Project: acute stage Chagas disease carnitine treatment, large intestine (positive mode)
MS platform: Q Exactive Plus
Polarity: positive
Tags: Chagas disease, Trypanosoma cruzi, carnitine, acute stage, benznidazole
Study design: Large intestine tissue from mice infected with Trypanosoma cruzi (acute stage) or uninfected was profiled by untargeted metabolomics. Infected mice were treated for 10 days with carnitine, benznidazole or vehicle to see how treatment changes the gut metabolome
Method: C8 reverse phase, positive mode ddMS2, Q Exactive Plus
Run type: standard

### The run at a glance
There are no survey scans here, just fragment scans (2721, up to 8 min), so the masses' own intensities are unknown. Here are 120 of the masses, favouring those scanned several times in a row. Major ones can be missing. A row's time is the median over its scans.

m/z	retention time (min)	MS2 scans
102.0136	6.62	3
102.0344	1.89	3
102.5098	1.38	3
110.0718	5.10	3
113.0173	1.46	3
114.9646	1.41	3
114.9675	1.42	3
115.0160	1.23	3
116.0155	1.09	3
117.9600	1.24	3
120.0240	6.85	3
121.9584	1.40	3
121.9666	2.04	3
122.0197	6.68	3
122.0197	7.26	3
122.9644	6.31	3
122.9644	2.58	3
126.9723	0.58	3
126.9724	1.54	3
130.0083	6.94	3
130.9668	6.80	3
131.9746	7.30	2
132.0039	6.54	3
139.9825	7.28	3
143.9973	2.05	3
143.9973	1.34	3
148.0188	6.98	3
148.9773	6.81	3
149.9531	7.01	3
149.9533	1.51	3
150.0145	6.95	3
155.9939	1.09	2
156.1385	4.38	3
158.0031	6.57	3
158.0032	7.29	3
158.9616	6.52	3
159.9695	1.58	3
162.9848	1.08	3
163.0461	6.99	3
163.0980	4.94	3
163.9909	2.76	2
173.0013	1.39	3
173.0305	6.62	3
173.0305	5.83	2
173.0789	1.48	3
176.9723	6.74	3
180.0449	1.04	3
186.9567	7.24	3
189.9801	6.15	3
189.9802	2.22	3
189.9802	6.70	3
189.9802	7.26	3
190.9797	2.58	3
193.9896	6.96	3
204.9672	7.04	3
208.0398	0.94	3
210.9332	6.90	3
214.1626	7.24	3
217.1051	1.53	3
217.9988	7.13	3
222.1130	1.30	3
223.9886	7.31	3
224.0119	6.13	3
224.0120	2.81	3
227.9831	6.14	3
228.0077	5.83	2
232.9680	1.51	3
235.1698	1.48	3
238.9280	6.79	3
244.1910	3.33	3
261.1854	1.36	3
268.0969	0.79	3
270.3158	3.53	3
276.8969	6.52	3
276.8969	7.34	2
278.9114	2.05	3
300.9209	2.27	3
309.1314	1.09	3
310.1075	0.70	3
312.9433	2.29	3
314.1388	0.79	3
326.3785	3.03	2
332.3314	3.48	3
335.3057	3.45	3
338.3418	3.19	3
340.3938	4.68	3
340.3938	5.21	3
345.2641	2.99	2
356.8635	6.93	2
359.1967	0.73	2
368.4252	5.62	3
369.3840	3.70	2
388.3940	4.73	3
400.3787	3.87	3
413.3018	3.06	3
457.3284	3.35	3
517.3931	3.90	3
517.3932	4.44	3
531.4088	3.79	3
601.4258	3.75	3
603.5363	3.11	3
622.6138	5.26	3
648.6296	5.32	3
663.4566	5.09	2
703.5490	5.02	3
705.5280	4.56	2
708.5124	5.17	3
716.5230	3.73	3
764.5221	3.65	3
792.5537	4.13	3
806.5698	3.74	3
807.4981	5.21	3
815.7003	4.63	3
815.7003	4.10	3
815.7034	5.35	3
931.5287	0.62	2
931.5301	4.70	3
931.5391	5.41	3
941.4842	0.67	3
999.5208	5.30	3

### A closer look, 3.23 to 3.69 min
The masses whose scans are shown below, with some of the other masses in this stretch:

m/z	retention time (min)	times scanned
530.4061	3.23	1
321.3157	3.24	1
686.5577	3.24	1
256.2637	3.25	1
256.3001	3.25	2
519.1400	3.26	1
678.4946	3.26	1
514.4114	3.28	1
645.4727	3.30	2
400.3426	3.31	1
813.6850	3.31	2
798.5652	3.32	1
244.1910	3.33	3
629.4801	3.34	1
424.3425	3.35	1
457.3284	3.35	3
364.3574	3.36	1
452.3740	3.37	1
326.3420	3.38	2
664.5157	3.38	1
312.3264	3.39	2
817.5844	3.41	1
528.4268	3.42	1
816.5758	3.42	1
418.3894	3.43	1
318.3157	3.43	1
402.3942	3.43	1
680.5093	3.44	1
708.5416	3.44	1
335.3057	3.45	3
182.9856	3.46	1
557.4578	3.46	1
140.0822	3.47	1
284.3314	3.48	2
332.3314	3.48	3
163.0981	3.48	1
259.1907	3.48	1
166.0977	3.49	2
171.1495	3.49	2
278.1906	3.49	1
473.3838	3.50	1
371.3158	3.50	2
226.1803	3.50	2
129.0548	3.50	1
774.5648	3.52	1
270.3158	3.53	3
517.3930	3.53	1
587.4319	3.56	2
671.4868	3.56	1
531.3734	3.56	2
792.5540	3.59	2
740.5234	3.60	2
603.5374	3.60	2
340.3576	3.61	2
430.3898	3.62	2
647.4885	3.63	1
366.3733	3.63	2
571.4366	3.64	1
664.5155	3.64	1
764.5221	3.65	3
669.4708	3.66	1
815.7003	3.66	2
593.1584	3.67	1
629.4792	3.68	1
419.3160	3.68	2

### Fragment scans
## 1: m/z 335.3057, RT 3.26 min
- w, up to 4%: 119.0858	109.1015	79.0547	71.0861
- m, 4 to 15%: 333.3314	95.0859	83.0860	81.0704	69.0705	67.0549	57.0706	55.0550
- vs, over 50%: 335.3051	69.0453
Ion formula C21H39N2O+; adduct and structure open. (p = 0.99).
Assigned peaks: 55.0550 C4H7+; 57.0706 C4H9+; 67.0549 C5H7+; 69.0453 C3H5N2+; 69.0705 C5H9+; 81.0704 C6H9+; 83.0860 C6H11+; 95.0859 C7H11+; 109.1015 C8H13+; 335.3051 precursor

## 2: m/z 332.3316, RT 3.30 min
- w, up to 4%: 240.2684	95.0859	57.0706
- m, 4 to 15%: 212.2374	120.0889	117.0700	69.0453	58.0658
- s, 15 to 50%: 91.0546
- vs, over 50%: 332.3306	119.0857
Tentative composition C23H42N+. (p = 0.79).
Assigned peaks: 58.0658 C3H8N+; 91.0546 C7H7+; 117.0700 C9H9+; 119.0857 C9H11+; 212.2374 C14H30N+ loss of C9H12; 332.3306 precursor
Ranked candidates for C23H42N [M]+: dodecyl-[(4-ethylphenyl)methyl]-dimethylazanium, CCCCCCCCCCCC[N+](C)(C)Cc1ccc(CC)cc1 (27%); Benzyl-dimethyl-tetradecylammonium, CCCCCCCCCCCCCC[N+](C)(C)Cc1ccccc1 (8%); dodecyl-dimethyl-(1-phenylpropan-2-yl)azanium, CCCCCCCCCCCC[N+](C)(C)C(C)Cc1ccccc1 (6%); other (59%)

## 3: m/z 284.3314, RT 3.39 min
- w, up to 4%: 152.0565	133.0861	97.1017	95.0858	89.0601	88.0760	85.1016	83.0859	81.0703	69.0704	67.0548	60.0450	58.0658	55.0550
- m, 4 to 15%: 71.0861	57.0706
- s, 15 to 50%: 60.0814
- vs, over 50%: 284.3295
Tentative formulas, best first: C19H42N+ 0.74. Under C19H42N+: fragment formulas: 97.1017 C7H13+, 85.1016 C6H13+, 83.0859 C6H11+, 71.0861 C5H11+, 69.0704 C5H9+, 60.0814 C3H10N+, 58.0658 C3H8N+, 57.0706 C4H9+, 55.0550 C4H7+.

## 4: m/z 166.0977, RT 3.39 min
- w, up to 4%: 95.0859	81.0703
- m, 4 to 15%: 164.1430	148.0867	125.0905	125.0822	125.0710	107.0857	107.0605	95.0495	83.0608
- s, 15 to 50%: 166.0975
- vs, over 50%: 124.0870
C8H12N3O+; most likely C8H11N3O as [M+H]+. No structure assigned. (p = 0.85).
Assigned peaks: 83.0608 C4H7N2+ loss of C4H5NO; 95.0495 C6H7O+ loss of C2H5N3; 107.0605 C6H7N2+ loss of C2H5NO; 124.0870 C6H10N3+ loss of C2H2O; 125.0710 C6H9N2O+ loss of C2H3N; 148.0867 C8H10N3+ loss of H2O; 166.0975 precursor
Ranked candidates for C8H11N3O [M+H]+: N-(2,5-dimethylpyrimidin-4-yl)acetamide, CC(=O)Nc1nc(C)ncc1C (in silico) (9%); CC(=O)Nc1cnc(C)nc1C (in silico) (4%); CC(=O)Nc1nc(C)cnc1C (in silico) (4%); other (83%)

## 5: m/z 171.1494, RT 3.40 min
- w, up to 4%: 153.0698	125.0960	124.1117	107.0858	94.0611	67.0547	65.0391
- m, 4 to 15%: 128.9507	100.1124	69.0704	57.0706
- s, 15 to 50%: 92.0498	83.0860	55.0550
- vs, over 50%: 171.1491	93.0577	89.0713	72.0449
C9H19N2O+; most likely C9H18N2O as [M+H]+. No structure assigned. (p = 0.79).
Assigned peaks: 55.0550 C4H7+ loss of C5H12N2O; 57.0706 C4H9+ loss of C5H10N2O; 69.0704 C5H9+ loss of C4H10N2O; 72.0449 C3H6NO+ loss of C6H13N; 83.0860 C6H11+ loss of C3H8N2O; 89.0713 C3H9N2O+ loss of C6H10; 92.0498 C6H6N+; 93.0577 C6H7N+•; 100.1124 C6H14N+ loss of C3H5NO; 107.0858 C8H11+; 171.1491 precursor

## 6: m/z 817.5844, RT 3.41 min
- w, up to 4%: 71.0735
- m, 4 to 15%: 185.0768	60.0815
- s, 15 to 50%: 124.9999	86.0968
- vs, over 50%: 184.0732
Low-mass fragments fit 86.0968 C5H12N+, 60.0815 C3H10N+.

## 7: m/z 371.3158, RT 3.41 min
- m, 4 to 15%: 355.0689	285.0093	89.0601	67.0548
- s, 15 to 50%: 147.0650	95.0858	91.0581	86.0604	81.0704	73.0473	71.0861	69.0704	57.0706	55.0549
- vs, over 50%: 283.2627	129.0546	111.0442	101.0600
C22H43O4+; most likely C22H42O4 as [M+H]+. No structure assigned. (p = 1.00). Class: Fatty Acyls.
Assigned peaks: 55.0549 C4H7+; 57.0706 C4H9+; 67.0548 C5H7+; 69.0704 C5H9+; 71.0861 C5H11+; 81.0704 C6H9+; 95.0858 C7H11+; 101.0600 C5H9O2+; 111.0442 C6H7O2+; 129.0546 C6H9O3+; 147.0650 C6H11O4+; 283.2627 C18H35O2+ loss of C4H8O2
Ranked candidates for C22H42O4 [M+H]+: Di(2-ethylhexyl) adipate, CCCCC(CC)COC(=O)CCCCC(=O)OCC(CC)CCCC (27%); 6-hexadecoxy-6-oxohexanoic acid, CCCCCCCCCCCCCCCCOC(=O)CCCCC(=O)O (10%); Dioctyl adipate, CCCCCCCCOC(=O)CCCCC(=O)OCCCCCCCC (10%); 6-hexadecan-7-yloxy-6-oxohexanoic acid, CCCCCCCCCC(CCCCCC)OC(=O)CCCCC(=O)O (3%); other (50%)

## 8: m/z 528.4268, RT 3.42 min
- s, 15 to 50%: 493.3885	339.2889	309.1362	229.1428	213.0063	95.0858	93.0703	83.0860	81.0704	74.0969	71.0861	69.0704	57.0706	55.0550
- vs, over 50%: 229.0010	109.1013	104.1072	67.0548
Ion formula C30H58NO6+; adduct and structure open. (p = 1.00). Class: Glycerolipids.
Assigned peaks: 55.0550 C4H7+; 57.0706 C4H9+; 67.0548 C5H7+; 69.0704 C5H9+; 71.0861 C5H11+; 81.0704 C6H9+; 83.0860 C6H11+; 93.0703 C7H9+; 95.0858 C7H11+; 109.1013 C8H13+; 339.2889 C21H39O3+ loss of C9H19NO3; 493.3885 C30H53O5+ loss of H2O + NH3

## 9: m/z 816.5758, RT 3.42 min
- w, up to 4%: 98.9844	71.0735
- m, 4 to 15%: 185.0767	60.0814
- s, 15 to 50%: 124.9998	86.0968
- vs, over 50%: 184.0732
Tentative composition C44H83NO10P+. (p = 0.81).
Assigned peaks: 60.0814 C3H10N+; 86.0968 C5H12N+; 124.9998 C2H6O4P+; 184.0732 C5H15NO4P+

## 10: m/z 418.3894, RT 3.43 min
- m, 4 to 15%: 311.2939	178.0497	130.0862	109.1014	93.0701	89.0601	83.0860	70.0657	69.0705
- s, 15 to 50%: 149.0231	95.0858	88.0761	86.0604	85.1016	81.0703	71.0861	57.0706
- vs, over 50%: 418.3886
Tentative composition C24H52NO4+. Another ion of the same compound would help confirm this. (p = 0.68).
Assigned peaks: 57.0706 C4H9+; 69.0705 C5H9+; 70.0657 C4H8N+; 71.0861 C5H11+; 81.0703 C6H9+; 83.0860 C6H11+; 85.1016 C6H13+; 86.0604 C4H8NO+; 88.0761 C4H10NO+; 93.0701 C7H9+; 95.0858 C7H11+; 109.1014 C8H13+; 130.0862 C6H12NO2+; 418.3886 precursor

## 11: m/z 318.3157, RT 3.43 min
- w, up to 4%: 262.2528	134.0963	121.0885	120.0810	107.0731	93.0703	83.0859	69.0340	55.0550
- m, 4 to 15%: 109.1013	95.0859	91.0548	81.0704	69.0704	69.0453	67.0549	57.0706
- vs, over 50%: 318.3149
Tentative composition C22H40N+. Another ion of the same compound would help confirm this. (p = 0.80).
Assigned peaks: 55.0550 C4H7+; 57.0706 C4H9+; 67.0549 C5H7+; 69.0704 C5H9+; 81.0704 C6H9+; 83.0859 C6H11+; 91.0548 C7H7+; 93.0703 C7H9+; 95.0859 C7H11+; 107.0731 C7H9N+•; 109.1013 C8H13+; 120.0810 C8H10N+ loss of C14H30; 121.0885 C8H11N+•; 134.0963 C9H12N+ loss of C13H28; 262.2528 C18H32N+ loss of C4H8; 318.3149 precursor

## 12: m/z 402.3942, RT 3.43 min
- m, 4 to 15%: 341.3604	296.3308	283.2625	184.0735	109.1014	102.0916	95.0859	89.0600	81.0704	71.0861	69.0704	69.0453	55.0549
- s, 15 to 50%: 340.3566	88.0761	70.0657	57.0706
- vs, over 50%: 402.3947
Tentative composition C24H52NO3+. (p = 0.67).
Assigned peaks: 55.0549 C4H7+; 57.0706 C4H9+; 69.0704 C5H9+; 70.0657 C4H8N+; 71.0861 C5H11+; 81.0704 C6H9+; 88.0761 C4H10NO+; 95.0859 C7H11+; 102.0916 C5H12NO+; 109.1014 C8H13+; 296.3308 C20H42N+ loss of C4H10O3; 402.3947 precursor
Ranked candidates: 2-[2-(2-hydroxyethoxy)ethyl-octadecylamino]ethanol, CCCCCCCCCCCCCCCCCCN(CCO)CCOCCO as [M+H]+ (5%); 10-hydroxytetracosanoic acid, CCCCCCCCCCCCCCC(O)CCCCCCCCC(=O)O as [M+NH4]+ (4%); 12-hydroxytetracosanoic acid, CCCCCCCCCCCCC(O)CCCCCCCCCCC(=O)O as [M+NH4]+ (4%); other (87%)

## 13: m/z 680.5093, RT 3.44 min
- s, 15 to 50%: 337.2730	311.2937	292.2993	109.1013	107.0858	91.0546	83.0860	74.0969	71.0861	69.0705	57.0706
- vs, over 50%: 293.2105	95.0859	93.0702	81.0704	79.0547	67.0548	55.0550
Tentative composition C39H70NO8+. (p = 0.63).
Assigned peaks: 55.0550 C4H7+; 57.0706 C4H9+; 67.0548 C5H7+; 69.0705 C5H9+; 71.0861 C5H11+; 79.0547 C6H7+; 81.0704 C6H9+; 83.0860 C6H11+; 91.0546 C7H7+; 93.0702 C7H9+; 95.0859 C7H11+; 107.0858 C8H11+; 109.1013 C8H13+; 292.2993 C20H38N+; 293.2105 C18H29O3+; 337.2730 C21H37O3+

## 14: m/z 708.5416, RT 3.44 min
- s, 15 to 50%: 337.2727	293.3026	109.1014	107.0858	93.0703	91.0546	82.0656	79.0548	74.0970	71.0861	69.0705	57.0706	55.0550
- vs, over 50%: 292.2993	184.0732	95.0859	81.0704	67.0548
Tentative formulas, best first: C41H74NO8+ 0.86. If right, neutral C41H73NO8, [M+H]+. Under C41H74NO8+: fragments: 292.2993 C20H38N+, 109.1014 C8H13+, 107.0858 C8H11+, 95.0859 C7H11+, 93.0703 C7H9+, 91.0546 C7H7+, 82.0656 C5H8N+, 81.0704 C6H9+, 79.0548 C6H7+, 74.0970 C4H12N+, 71.0861 C5H11+, 69.0705 C5H9+, 67.0548 C5H7+, 57.0706 C4H9+, 55.0550 C4H7+.

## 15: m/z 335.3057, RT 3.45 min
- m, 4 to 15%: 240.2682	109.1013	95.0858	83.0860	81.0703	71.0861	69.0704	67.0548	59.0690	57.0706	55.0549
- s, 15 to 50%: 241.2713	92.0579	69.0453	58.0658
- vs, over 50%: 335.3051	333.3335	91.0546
Ion formula C21H39N2O+; adduct and structure open. A better scan would help confirm this. (p = 0.90).
Assigned peaks: 55.0549 C4H7+; 57.0706 C4H9+; 58.0658 C3H8N+; 67.0548 C5H7+; 69.0453 C3H5N2+; 69.0704 C5H9+; 71.0861 C5H11+; 81.0703 C6H9+; 83.0860 C6H11+; 91.0546 C7H7+; 95.0858 C7H11+; 109.1013 C8H13+; 240.2682 C16H34N+ loss of C5H5NO; 335.3051 precursor

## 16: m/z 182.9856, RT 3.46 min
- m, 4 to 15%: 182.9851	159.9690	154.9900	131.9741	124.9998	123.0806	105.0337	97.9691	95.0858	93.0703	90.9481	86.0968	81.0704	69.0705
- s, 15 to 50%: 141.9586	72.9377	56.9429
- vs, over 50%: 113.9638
Likely iron adduct ion: FeC5H7N2O2+. A better scan would help confirm this. (p = 0.91)

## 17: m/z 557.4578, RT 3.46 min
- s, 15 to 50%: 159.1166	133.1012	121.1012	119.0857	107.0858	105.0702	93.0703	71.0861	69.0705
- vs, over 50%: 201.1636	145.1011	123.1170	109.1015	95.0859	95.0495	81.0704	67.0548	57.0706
Tentative composition C36H61O4+. (p = 0.83).
Assigned peaks: 57.0706 C4H9+; 67.0548 C5H7+; 69.0705 C5H9+; 71.0861 C5H11+; 81.0704 C6H9+; 93.0703 C7H9+; 95.0495 C6H7O+; 95.0859 C7H11+; 105.0702 C8H9+; 107.0858 C8H11+; 109.1015 C8H13+; 119.0857 C9H11+; 121.1012 C9H13+; 123.1170 C9H15+; 133.1012 C10H13+; 145.1011 C11H13+; 159.1166 C12H15+; 201.1636 C15H21+

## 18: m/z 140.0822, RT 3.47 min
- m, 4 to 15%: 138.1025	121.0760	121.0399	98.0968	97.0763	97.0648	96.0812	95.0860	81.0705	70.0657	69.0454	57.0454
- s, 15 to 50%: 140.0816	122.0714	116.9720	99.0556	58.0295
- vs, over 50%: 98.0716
C6H10N3O+; most likely C6H9N3O as [M+H]+. No structure assigned. (p = 0.82).
Assigned peaks: 57.0454 C2H5N2+ loss of C4H5NO; 58.0295 C2H4NO+ loss of C4H6N2; 69.0454 C3H5N2+ loss of C3H5NO; 70.0657 C4H8N+ loss of C2H2N2O; 97.0763 C5H9N2+ loss of HNCO; 98.0716 C4H8N3+ loss of C2H2O; 99.0556 C4H7N2O+ loss of C2H3N; 122.0714 C6H8N3+ loss of H2O; 140.0816 precursor

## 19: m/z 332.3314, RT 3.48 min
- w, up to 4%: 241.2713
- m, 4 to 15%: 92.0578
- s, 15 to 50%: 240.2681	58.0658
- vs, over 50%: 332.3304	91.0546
Ion formula C23H42N+; adduct and structure open. (p = 1.00). Class: Benzene and substituted derivatives.
Assigned peaks: 58.0658 C3H8N+; 91.0546 C7H7+; 240.2681 C16H34N+ loss of C7H8; 332.3304 precursor

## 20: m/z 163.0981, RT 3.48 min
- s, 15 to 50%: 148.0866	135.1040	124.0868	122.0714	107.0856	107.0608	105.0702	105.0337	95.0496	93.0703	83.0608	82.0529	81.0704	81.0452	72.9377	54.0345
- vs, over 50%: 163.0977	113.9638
Tentative composition C8H11N4+. (p = 0.75).
Assigned peaks: 54.0345 C3H4N+ loss of C5H7N3; 81.0452 C4H5N2+ loss of C4H6N2; 81.0704 C6H9+ loss of C2H2N4; 83.0608 C4H7N2+ loss of C4H4N2; 107.0608 C6H7N2+ loss of C2H4N2; 122.0714 C6H8N3+ loss of C2H3N; 124.0868 C6H10N3+ loss of C2HN; 163.0977 precursor

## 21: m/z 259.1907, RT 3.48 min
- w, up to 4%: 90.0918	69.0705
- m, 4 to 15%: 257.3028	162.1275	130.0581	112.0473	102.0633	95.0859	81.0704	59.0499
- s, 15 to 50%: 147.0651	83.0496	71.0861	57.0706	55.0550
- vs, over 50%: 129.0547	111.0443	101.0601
[M+H]+ of C14H26O4; probably Mono(2-ethylhexyl) adipate, CCCCC(CC)COC(=O)CCCCC(=O)O or a near isomer. (p = 0.81). Class: Fatty Acyls.
Assigned peaks: 55.0550 C4H7+; 57.0706 C4H9+; 59.0499 C3H7O+; 71.0861 C5H11+ loss of C9H16O4; 81.0704 C6H9+ loss of C8H18O4; 83.0496 C5H7O+ loss of C9H20O3; 95.0859 C7H11+ loss of C7H16O4; 101.0601 C5H9O2+ loss of C9H18O2; 111.0443 C6H7O2+; 129.0547 C6H9O3+ loss of C8H18O; 147.0651 C6H11O4+ loss of C8H16
Ranked candidates for C14H26O4 [M+H]+: Mono(2-ethylhexyl) adipate, CCCCC(CC)COC(=O)CCCCC(=O)O (40%); Diisobutyl adipate, CC(C)COC(=O)CCCCC(=O)OCC(C)C (4%); other (56%)

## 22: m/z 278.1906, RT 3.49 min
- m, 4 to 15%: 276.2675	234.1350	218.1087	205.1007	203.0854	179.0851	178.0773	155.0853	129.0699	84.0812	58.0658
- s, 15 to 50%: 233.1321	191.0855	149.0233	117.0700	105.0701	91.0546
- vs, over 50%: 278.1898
Ion formula C20H24N+; adduct and structure open. (p = 1.00). Class: Dibenzocycloheptenes.
Assigned peaks: 58.0658 C3H8N+; 84.0812 C5H10N+ loss of C15H14; 91.0546 C7H7+ loss of C13H17N; 105.0701 C8H9+ loss of C12H15N; 117.0700 C9H9+ loss of C11H15N; 129.0699 C10H9+ loss of C10H15N; 155.0853 C12H11+ loss of C8H13N; 179.0851 C14H11+ loss of C6H13N; 191.0855 C15H11+ loss of C5H13N; 205.1007 C16H13+ loss of C4H11N; 218.1087 C17H14+•; 233.1321 C18H17+ loss of C2H7N; 278.1898 precursor

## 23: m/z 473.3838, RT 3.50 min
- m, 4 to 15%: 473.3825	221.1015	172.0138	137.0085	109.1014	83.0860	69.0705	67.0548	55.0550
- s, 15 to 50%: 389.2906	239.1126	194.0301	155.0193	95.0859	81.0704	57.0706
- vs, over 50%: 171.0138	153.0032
Low-mass fragments fit 109.1014 C8H13+, 95.0859 C7H11+, 83.0860 C6H11+, 81.0704 C6H9+, 69.0705 C5H9+, 67.0548 C5H7+, 57.0706 C4H9+, 55.0550 C4H7+.

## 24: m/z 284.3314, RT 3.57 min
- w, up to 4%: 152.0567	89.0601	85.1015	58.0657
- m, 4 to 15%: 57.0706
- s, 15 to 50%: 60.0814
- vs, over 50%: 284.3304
C19H42N+; most likely C19H42N as [M]+. No structure assigned. (p = 0.98). Class: Organonitrogen compounds.
Assigned peaks: 57.0706 C4H9+; 58.0657 C3H8N+; 60.0814 C3H10N+; 85.1015 C6H13+ loss of C13H29N; 284.3304 precursor
Ranked candidates for C19H42N [M]+: cetrimonium, CCCCCCCCCCCCCCCC[N+](C)(C)C (15%); other (85%)

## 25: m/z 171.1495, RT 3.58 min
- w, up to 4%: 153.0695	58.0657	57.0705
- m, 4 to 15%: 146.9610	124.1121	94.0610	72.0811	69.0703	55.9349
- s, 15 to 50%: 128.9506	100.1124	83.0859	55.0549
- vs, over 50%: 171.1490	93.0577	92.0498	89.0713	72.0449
C9H19N2O+; most likely C9H18N2O as [M+H]+. No structure assigned. (p = 0.78).
Assigned peaks: 55.0549 C4H7+ loss of C5H12N2O; 69.0703 C5H9+ loss of C4H10N2O; 72.0449 C3H6NO+ loss of C6H13N; 72.0811 C4H10N+ loss of C5H9NO; 83.0859 C6H11+ loss of C3H8N2O; 89.0713 C3H9N2O+ loss of C6H10; 92.0498 C6H6N+; 93.0577 C6H7N+•; 100.1124 C6H14N+ loss of C3H5NO; 124.1121 C8H14N+ loss of CH5NO; 171.1490 precursor

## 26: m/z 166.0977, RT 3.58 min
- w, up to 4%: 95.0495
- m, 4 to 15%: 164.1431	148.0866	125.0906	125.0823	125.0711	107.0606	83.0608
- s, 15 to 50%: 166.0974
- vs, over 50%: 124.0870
C8H12N3O+; most likely C8H11N3O as [M+H]+. No structure assigned. (p = 0.87).
Assigned peaks: 83.0608 C4H7N2+ loss of C4H5NO; 107.0606 C6H7N2+ loss of C2H5NO; 124.0870 C6H10N3+ loss of C2H2O; 125.0711 C6H9N2O+ loss of C2H3N; 148.0866 C8H10N3+ loss of H2O; 166.0974 precursor
Ranked candidates for C8H11N3O [M+H]+: N-(2,5-dimethylpyrimidin-4-yl)acetamide, CC(=O)Nc1nc(C)ncc1C (in silico) (9%); CC(=O)Nc1cnc(C)nc1C (in silico) (4%); CC(=O)Nc1nc(C)cnc1C (in silico) (4%); other (83%)

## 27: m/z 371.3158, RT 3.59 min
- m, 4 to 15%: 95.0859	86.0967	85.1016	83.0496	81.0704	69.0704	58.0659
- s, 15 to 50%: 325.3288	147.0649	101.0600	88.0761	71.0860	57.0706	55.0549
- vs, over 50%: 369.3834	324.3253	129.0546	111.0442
Ion formula C22H43O4+; adduct and structure open. (p = 0.98).
Assigned peaks: 55.0549 C4H7+; 57.0706 C4H9+; 69.0704 C5H9+; 71.0860 C5H11+; 81.0704 C6H9+; 83.0496 C5H7O+; 85.1016 C6H13+; 95.0859 C7H11+; 101.0600 C5H9O2+; 111.0442 C6H7O2+; 129.0546 C6H9O3+; 147.0649 C6H11O4+

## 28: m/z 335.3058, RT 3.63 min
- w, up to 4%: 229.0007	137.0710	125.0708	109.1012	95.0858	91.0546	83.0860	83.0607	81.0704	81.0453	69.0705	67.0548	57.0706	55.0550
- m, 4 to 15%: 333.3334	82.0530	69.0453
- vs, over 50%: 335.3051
Low-mass fragments fit 109.1012 C8H13+, 95.0858 C7H11+, 91.0546 C7H7+, 83.0860 C6H11+, 83.0607 C4H7N2+, 81.0704 C6H9+, 81.0453 C4H5N2+, 69.0705 C5H9+, 69.0453 C3H5N2+, 67.0548 C5H7+, 57.0706 C4H9+, 55.0550 C4H7+.

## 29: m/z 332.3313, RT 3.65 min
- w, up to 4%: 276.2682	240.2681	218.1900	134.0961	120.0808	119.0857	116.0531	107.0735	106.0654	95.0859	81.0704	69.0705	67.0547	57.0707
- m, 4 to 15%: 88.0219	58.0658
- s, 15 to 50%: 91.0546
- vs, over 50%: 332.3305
Ion formula C23H42N+; adduct and structure open. (p = 0.90).
Assigned peaks: 57.0707 C4H9+; 58.0658 C3H8N+; 67.0547 C5H7+; 69.0705 C5H9+; 81.0704 C6H9+; 91.0546 C7H7+; 95.0859 C7H11+; 106.0654 C7H8N+; 107.0735 C7H9N+•; 119.0857 C9H11+; 120.0808 C8H10N+; 134.0961 C9H12N+ loss of C14H30; 218.1900 C15H24N+ loss of C8H18; 240.2681 C16H34N+ loss of C7H8; 276.2682 C19H34N+ loss of C4H8; 332.3305 precursor

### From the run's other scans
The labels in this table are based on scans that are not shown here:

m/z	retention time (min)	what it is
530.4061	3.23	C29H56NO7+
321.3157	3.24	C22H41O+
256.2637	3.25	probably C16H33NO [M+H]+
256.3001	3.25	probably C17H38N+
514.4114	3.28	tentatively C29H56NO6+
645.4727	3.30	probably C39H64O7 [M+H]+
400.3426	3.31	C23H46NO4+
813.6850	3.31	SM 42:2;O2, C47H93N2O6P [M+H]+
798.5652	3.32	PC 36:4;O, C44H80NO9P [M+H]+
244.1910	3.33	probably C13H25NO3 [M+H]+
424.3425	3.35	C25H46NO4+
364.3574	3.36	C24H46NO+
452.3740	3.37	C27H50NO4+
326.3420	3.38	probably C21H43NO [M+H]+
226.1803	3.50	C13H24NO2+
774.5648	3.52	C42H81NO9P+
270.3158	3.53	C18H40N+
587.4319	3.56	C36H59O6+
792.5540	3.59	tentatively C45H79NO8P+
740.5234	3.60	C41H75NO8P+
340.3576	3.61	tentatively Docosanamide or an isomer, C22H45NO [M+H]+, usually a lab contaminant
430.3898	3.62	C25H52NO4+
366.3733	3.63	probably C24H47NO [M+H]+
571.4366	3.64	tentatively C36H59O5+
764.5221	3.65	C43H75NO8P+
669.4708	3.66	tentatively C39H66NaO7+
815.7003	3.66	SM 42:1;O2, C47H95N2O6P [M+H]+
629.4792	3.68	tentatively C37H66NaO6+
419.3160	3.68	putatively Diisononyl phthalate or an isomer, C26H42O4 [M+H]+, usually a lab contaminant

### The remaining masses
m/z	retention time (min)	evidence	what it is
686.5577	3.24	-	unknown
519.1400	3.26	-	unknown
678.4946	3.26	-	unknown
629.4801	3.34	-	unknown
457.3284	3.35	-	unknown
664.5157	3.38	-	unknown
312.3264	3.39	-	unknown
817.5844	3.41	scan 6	unknown
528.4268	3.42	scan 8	C30H58NO6+
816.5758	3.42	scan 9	tentatively C44H83NO10P+
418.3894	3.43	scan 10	tentatively C24H52NO4+
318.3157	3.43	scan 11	tentatively C22H40N+
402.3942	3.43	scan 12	tentatively C24H52NO3+
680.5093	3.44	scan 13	tentatively C39H70NO8+
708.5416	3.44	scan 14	unknown
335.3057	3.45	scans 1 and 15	C21H39N2O+
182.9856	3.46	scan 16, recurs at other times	probably an iron adduct ion (perhaps background, or a peak's tail)
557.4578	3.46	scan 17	tentatively C36H61O4+
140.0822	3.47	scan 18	probably C6H9N3O [M+H]+
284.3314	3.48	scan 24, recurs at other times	probably C19H42N [M]+ (perhaps background, or a peak's tail)
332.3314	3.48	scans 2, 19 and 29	tentatively C23H42N+
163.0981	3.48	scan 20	tentatively C8H11N4+
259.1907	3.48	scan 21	likely Mono(2-ethylhexyl) adipate or an isomer, C14H26O4 [M+H]+, usually a lab contaminant
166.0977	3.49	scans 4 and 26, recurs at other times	probably C8H11N3O [M+H]+ (perhaps background, or a peak's tail)
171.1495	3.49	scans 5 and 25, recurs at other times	probably C9H18N2O [M+H]+ (perhaps background, or a peak's tail)
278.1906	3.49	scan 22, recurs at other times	C20H24N+ (perhaps background, or a peak's tail)
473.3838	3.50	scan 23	unknown
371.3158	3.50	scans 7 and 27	probably C22H42O4 [M+H]+
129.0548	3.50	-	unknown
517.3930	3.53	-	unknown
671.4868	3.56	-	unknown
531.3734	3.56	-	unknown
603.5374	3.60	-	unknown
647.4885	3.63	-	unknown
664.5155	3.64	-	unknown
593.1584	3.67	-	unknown